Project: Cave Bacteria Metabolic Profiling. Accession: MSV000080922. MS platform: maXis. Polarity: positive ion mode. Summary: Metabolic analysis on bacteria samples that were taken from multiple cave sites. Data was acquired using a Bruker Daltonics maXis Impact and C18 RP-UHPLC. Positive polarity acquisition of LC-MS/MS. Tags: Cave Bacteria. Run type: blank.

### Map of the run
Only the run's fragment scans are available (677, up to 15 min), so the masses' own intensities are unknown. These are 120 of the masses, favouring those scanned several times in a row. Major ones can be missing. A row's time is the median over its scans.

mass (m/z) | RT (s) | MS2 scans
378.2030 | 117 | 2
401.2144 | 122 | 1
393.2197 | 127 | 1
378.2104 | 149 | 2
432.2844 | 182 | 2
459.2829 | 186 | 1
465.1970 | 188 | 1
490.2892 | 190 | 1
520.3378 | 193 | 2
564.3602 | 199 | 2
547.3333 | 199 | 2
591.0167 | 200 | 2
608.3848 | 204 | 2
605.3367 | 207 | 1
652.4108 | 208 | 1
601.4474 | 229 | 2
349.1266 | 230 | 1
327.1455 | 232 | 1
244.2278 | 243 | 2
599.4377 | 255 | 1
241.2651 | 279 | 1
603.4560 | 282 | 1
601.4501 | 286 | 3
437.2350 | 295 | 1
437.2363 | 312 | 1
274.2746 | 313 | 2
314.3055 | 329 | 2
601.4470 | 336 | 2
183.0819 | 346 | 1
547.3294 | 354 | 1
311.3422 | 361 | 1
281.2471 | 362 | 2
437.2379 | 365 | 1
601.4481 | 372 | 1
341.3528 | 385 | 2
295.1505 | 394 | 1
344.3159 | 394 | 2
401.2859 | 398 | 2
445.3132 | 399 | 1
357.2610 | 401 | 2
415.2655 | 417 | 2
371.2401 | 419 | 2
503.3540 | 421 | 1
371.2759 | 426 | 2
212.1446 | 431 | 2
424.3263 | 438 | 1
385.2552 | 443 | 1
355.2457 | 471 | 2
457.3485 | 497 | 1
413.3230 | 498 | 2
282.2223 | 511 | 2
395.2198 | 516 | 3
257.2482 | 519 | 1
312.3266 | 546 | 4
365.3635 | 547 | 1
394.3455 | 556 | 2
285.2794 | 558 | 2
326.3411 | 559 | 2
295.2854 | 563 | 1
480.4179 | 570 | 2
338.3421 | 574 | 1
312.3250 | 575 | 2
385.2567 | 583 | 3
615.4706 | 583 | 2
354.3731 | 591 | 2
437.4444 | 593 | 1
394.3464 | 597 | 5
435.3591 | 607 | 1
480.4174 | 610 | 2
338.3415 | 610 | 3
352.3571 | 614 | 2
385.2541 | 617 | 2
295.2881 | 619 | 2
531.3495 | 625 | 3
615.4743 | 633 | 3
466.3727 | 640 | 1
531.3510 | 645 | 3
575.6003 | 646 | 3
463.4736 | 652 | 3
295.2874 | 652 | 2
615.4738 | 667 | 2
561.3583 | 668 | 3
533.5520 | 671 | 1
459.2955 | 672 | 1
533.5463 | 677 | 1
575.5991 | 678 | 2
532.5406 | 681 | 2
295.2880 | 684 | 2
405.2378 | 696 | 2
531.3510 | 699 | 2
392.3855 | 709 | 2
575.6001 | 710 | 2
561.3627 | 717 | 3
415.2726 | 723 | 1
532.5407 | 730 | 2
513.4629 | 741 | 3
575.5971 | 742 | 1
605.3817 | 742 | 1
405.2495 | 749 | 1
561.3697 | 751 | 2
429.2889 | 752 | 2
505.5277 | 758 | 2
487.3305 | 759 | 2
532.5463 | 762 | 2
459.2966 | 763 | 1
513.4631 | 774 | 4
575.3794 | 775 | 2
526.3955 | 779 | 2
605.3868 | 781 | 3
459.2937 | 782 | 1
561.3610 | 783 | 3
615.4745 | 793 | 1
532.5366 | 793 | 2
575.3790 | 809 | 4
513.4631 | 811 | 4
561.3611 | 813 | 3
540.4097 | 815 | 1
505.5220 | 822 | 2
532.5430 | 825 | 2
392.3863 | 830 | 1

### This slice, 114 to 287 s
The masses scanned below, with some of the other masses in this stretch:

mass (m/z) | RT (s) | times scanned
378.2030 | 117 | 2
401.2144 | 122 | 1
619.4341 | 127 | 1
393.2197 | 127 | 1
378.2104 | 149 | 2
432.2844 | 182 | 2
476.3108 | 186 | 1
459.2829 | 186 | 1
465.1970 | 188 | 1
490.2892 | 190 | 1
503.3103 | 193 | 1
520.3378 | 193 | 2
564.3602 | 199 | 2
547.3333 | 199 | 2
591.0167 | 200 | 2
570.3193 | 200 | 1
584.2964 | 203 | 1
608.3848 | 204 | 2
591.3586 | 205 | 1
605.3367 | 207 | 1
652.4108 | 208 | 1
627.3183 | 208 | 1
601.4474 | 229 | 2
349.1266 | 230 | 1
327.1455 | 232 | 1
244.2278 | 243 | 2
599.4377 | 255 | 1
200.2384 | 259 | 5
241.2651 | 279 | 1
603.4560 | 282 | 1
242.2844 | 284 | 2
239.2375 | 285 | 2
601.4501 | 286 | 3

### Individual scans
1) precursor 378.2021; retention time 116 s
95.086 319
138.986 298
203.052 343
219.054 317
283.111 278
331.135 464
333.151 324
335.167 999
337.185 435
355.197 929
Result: Composition C19H28N3O5+; not identified further. A better scan would help confirm this. Much of the strong signal is not assigned to this ion.

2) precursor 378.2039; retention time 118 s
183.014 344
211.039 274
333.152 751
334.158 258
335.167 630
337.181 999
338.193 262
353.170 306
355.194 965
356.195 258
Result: Tentative composition C19H28N3O5+. A better scan would help confirm this. Much of the strong signal is not assigned to this ion.

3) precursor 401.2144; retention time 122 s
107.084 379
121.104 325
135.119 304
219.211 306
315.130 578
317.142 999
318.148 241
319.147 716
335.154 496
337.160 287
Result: Small ions: 135.119 C10H15+.

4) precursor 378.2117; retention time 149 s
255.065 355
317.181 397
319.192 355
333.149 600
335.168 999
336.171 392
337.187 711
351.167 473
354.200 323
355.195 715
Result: Tentative composition C18H28N5O4+. Another ion of the same compound would help confirm this.

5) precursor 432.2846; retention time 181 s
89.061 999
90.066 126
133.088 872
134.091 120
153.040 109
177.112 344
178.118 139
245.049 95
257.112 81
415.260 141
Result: Tentative composition C24H38N3O4+.
Peak assignments: m/z 415.260 C24H35N2O4+ (NH3 lost)

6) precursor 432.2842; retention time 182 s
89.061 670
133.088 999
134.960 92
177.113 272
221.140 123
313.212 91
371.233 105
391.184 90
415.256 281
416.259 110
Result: Tentative composition C24H38N3O4+.
Peak assignments: m/z 415.256 C24H35N2O4+ (NH3 lost); m/z 371.233 C22H31N2O3+ (C2H7NO lost); m/z 313.212 C16H29N2O4+

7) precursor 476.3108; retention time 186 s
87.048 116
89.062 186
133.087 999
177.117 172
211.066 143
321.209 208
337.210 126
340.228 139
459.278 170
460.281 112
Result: [M+NH4]+ of C20H42O11, probably decaethylene glycol, OCCOCCOCCOCCOCCOCCOCCOCCOCCOCCO.
Peak assignments: m/z 459.278 C20H43O11+ (NH3 lost); m/z 133.087 C6H13O3+; m/z 89.062 C4H9O2+
Structure candidates for C20H42O11 [M+NH4]+, most likely first: decaethylene glycol, OCCOCCOCCOCCOCCOCCOCCOCCOCCOCCO (0.83); something else (0.17)

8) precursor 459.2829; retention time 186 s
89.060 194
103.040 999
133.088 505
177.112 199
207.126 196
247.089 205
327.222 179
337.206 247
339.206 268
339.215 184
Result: Comes out with scan 7, and the two masses fit one molecule, C20H42O11, as [M+NH4]+ there and [M+H]+ here. That would make the ion C20H43O11+.

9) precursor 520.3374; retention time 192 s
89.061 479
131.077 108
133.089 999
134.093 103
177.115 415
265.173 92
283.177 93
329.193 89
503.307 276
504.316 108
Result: Composition C22H50NO12+; not identified further. Class: Organooxygen compounds.
Peak assignments: m/z 503.307 C22H47O12+ (NH3 lost); m/z 283.177 C12H27O7+; m/z 89.061 C4H9O2+

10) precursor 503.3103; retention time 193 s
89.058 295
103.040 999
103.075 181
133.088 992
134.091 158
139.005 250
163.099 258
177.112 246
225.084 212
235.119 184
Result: Composition C22H47O12+; not identified further. A better scan would help confirm this. Much of the strong signal is not assigned to this ion.

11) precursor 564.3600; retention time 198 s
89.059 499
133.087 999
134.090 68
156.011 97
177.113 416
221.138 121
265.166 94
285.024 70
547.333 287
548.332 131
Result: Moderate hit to dodecaethylene glycol, OCCOCCOCCOCCOCCOCCOCCOCCOCCOCCOCCOCCO; C24H50O13 as [M+NH4]+. The formula is firmer than the structure.
Peak assignments: m/z 548.332 C23H50NO13+ (CH4 lost); m/z 547.333 C24H51O13+ (NH3 lost); m/z 265.166 C12H25O6+; m/z 221.138 C10H21O5+; m/z 177.113 C8H17O4+; m/z 133.087 C6H13O3+; m/z 89.059 C4H9O2+

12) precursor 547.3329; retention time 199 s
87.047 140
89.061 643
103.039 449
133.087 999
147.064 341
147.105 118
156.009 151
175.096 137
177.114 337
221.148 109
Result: Appears at about the same time as scan 11, and the two masses fit one molecule, C24H50O13, as [M+NH4]+ there and [M+H]+ here. [M+H]+ of C24H50O13, probably dodecaethylene glycol, OCCOCCOCCOCCOCCOCCOCCOCCOCCOCCOCCOCCO.
Peak assignments: m/z 177.114 C8H17O4+; m/z 175.096 C8H15O4+; m/z 147.064 C6H11O4+; m/z 133.087 C6H13O3+; m/z 103.039 C4H7O3+; m/z 89.061 C4H9O2+
Structure candidates for C24H50O13 [M+H]+, most likely first: dodecaethylene glycol, OCCOCCOCCOCCOCCOCCOCCOCCOCCOCCOCCOCCO (0.85); something else (0.15)

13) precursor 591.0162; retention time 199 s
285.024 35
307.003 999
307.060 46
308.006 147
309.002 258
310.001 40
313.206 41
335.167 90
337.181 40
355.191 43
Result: Composition C20H18Cl2N8NaO4S2+; not identified further.

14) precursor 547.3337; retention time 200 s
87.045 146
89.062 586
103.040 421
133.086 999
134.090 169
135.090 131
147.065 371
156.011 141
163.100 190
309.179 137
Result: Elutes with scan 11, and the two masses fit one molecule, C24H50O13, as [M+NH4]+ there and [M+H]+ here. [M+H]+ of C24H50O13, probably dodecaethylene glycol, OCCOCCOCCOCCOCCOCCOCCOCCOCCOCCOCCOCCO. A better scan would help confirm this.
Peak assignments: m/z 147.065 C6H11O4+; m/z 133.086 C6H13O3+; m/z 103.040 C4H7O3+; m/z 87.045 C4H7O2+
Structure candidates for C24H50O13 [M+H]+, most likely first: dodecaethylene glycol, OCCOCCOCCOCCOCCOCCOCCOCCOCCOCCOCCOCCO (0.77); OCCOCCOCCOCCOCCOCCCCOCCOCCOCCOCCOCCOO (0.05); COC(COCCOCCOCCOCCOCCOCCOCCOCCOCCOCCO)OC (0.03); something else (0.15)

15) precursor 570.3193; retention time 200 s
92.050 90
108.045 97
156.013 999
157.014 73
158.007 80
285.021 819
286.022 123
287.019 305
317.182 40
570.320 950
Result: Formula candidates: C29H49NO8P+, score 0.10.

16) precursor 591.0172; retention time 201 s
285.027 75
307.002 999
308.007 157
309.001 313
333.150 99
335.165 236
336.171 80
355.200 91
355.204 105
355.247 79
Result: Composition C20H18Cl2N8NaO4S2+; not identified further. A better scan would help confirm this.

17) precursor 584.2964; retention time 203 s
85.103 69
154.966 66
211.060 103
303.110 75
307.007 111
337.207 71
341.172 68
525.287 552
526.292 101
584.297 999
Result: Formula candidates: C29H47NO9P+, score 0.13.

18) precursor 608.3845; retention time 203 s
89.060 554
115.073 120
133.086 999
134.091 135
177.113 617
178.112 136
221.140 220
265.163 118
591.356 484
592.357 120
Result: [M+NH4]+ of C26H54O14, probably HO-PEG13-OH, OCCOCCOCCOCCOCCOCCOCCOCCOCCOCCOCCOCCOCCO.
Peak assignments: m/z 591.356 C26H55O14+ (NH3 lost); m/z 265.163 C12H25O6+; m/z 221.140 C10H21O5+; m/z 177.113 C8H17O4+; m/z 133.086 C6H13O3+; m/z 89.060 C4H9O2+
Structure candidates for C26H54O14 [M+NH4]+, most likely first: HO-PEG13-OH, OCCOCCOCCOCCOCCOCCOCCOCCOCCOCCOCCOCCOCCO (0.80); something else (0.20)

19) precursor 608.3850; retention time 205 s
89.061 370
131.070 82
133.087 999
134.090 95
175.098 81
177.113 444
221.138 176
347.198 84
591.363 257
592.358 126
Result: [M+NH4]+ of C26H54O14, probably HO-PEG13-OH, OCCOCCOCCOCCOCCOCCOCCOCCOCCOCCOCCOCCOCCO.
Peak assignments: m/z 592.358 C25H54NO14+ (CH4 lost); m/z 591.363 C26H55O14+ (NH3 lost); m/z 221.138 C10H21O5+; m/z 177.113 C8H17O4+; m/z 175.098 C8H15O4+; m/z 133.087 C6H13O3+; m/z 131.070 C6H11O3+; m/z 89.061 C4H9O2+
Structure candidates for C26H54O14 [M+NH4]+, most likely first: HO-PEG13-OH, OCCOCCOCCOCCOCCOCCOCCOCCOCCOCCOCCOCCOCCO (0.75); something else (0.25)

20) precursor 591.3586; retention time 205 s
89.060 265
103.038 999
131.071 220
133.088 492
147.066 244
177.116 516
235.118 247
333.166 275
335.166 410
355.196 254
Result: Comes out with scan 18, and the two masses fit one molecule, C26H54O14, as [M+NH4]+ there and [M+H]+ here. [M+H]+ of C26H54O14, probably HO-PEG13-OH, OCCOCCOCCOCCOCCOCCOCCOCCOCCOCCOCCOCCOCCO.

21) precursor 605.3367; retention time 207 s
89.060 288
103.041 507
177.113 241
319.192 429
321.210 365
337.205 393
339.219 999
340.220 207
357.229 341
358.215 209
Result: Small ions: 89.060 C4H9O2+. Often a marker: 89.060 (polyethylene glycol unit); isomers are possible.

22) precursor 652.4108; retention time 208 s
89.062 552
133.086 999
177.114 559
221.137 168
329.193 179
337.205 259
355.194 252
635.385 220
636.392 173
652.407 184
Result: Tentative composition C28H62NO15+.
Peak assignments: m/z 652.407 C28H62NO15+ (precursor); m/z 635.385 C28H59O15+ (NH3 lost); m/z 221.137 C10H21O5+; m/z 177.114 C8H17O4+; m/z 133.086 C6H13O3+

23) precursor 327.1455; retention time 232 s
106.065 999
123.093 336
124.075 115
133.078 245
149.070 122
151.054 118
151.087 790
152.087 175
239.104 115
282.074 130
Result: Small ions: 123.093 C7H11N2+.

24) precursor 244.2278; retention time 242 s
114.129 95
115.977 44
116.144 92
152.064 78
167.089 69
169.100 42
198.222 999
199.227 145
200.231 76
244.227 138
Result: Likely formula C14H29NO2 ([M+H]+, ion C14H30NO2+). Class: Carboxylic acids and derivatives.
Peak assignments: m/z 244.227 C14H30NO2+ (precursor); m/z 198.222 C13H28N+ (CH2O2 lost); m/z 116.144 C7H18N+; m/z 114.129 C7H16N+

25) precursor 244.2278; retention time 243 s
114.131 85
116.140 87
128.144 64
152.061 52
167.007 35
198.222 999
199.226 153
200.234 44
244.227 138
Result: Likely formula C14H29NO2 ([M+H]+, ion C14H30NO2+). Class: Carboxylic acids and derivatives.
Peak assignments: m/z 244.227 C14H30NO2+ (precursor); m/z 198.222 C13H28N+ (CH2O2 lost); m/z 128.144 C8H18N+

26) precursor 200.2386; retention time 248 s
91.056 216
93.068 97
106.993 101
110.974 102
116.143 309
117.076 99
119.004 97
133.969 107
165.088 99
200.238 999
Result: Small ions: 116.143 C7H18N+.

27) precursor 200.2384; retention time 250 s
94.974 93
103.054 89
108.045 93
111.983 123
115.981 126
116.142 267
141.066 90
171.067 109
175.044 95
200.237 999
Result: Unknown.

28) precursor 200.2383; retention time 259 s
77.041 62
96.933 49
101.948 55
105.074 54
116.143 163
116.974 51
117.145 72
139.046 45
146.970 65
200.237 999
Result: Small ions: 116.143 C7H18N+.

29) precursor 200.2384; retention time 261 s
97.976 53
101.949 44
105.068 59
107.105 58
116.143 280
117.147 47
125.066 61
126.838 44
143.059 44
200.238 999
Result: Small ions: 116.143 C7H18N+.

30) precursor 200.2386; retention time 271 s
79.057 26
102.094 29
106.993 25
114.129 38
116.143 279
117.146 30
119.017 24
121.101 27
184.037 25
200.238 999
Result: Small ions: 116.143 C7H18N+, 114.129 C7H16N+.

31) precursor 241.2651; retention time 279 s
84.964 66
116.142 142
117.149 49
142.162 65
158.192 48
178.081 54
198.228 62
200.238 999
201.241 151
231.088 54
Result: Small ions: 116.142 C7H18N+. Formula candidates: C15H33N2+, score 0.12.

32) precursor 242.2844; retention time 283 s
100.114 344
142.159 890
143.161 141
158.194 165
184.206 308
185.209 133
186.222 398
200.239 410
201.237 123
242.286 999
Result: Tentatively Tetrabutylammonium, CCCC[N+](CCCC)(CCCC)CCCC (C16H36N, [M]+). Class: Organonitrogen compounds.
Peak assignments: m/z 242.286 C16H36N+ (precursor); m/z 186.222 C12H28N+ (C4H8 lost); m/z 184.206 C12H26N+ (C4H10 lost); m/z 142.159 C9H20N+; m/z 100.114 C6H14N+
Structure candidates for C16H36N [M]+, most likely first: Tetrabutylammonium, CCCC[N+](CCCC)(CCCC)CCCC (0.62); dibutyl-pentyl-propylazanium, CCCCC[N+](CCC)(CCCC)CCCC (0.08); tributyl(2-methylpropyl)azanium, CCCC[N+](CCCC)(CCCC)CC(C)C (0.05); dibutyl-bis(2-methylpropyl)azanium, CCCC[N+](CCCC)(CC(C)C)CC(C)C (0.04); butyl-hexyl-dipropylazanium, CCCCCC[N+](CCC)(CCC)CCCC (0.03); something else (0.18)

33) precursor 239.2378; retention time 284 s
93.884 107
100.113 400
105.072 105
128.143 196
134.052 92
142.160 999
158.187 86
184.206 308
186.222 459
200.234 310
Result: No annotation.

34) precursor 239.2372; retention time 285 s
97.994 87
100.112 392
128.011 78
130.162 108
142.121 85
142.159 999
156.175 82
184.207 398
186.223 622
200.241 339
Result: No annotation.

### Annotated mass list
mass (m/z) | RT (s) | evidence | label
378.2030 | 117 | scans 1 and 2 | probably C19H28N3O5+ (the spectrum may be mixed)
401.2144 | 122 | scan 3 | unknown
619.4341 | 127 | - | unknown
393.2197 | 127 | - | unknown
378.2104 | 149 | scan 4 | tentatively C18H28N5O4+
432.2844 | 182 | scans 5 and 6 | tentatively C24H38N3O4+
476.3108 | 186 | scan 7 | likely decaethylene glycol, C20H42O11 [M+NH4]+, usually a lab contaminant
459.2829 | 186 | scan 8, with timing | probably [M+H]+ of the molecule that gives 476.3108 (likely decaethylene glycol), usually a lab contaminant
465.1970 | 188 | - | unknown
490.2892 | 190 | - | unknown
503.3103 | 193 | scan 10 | probably C22H47O12+ (the spectrum may be mixed)
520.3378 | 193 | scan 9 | C22H50NO12+, in a PEG-type series, so probably a contaminant
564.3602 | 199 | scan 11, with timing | probably [M+NH4]+ of the molecule that gives 547.3333 (likely dodecaethylene glycol), usually a lab contaminant
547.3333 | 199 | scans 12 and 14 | likely dodecaethylene glycol, C24H50O13 [M+H]+, usually a lab contaminant
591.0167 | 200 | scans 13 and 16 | C20H18Cl2N8NaO4S2+
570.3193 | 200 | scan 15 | unknown
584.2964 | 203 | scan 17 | unknown
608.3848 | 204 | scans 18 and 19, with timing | probably [M+NH4]+ of the molecule that gives 591.3586 (likely HO-PEG13-OH), usually a lab contaminant
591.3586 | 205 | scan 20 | likely HO-PEG13-OH, C26H54O14 [M+H]+, usually a lab contaminant
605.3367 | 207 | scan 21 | unknown
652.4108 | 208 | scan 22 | tentatively C28H62NO15+, in a PEG-type series, so probably a contaminant
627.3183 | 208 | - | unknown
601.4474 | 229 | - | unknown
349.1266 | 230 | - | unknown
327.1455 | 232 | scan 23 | unknown
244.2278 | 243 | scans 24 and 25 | probably C14H29NO2 [M+H]+
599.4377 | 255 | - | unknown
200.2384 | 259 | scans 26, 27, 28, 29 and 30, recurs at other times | unknown (perhaps background, or a peak's tail)
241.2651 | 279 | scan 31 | unknown
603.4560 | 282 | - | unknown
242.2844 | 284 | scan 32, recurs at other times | tentatively Tetrabutylammonium, C16H36N [M]+, usually a lab contaminant (perhaps background, or a peak's tail)
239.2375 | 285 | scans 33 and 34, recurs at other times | unknown (perhaps background, or a peak's tail)
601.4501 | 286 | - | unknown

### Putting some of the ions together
- At 186 s, 2 masses probably come from one molecule, likely decaethylene glycol (C20H42O11), usually a lab contaminant: 476.3108 [M+NH4]+ and 459.2829 [M+H]+.
- At 199 s, 2 masses probably come from one molecule, likely dodecaethylene glycol (C24H50O13), usually a lab contaminant: 547.3333 [M+H]+ and 564.3602 [M+NH4]+.
- At 205 s, 2 masses probably come from one molecule, likely HO-PEG13-OH (C26H54O14), usually a lab contaminant: 591.3586 [M+H]+ and 608.3848 [M+NH4]+.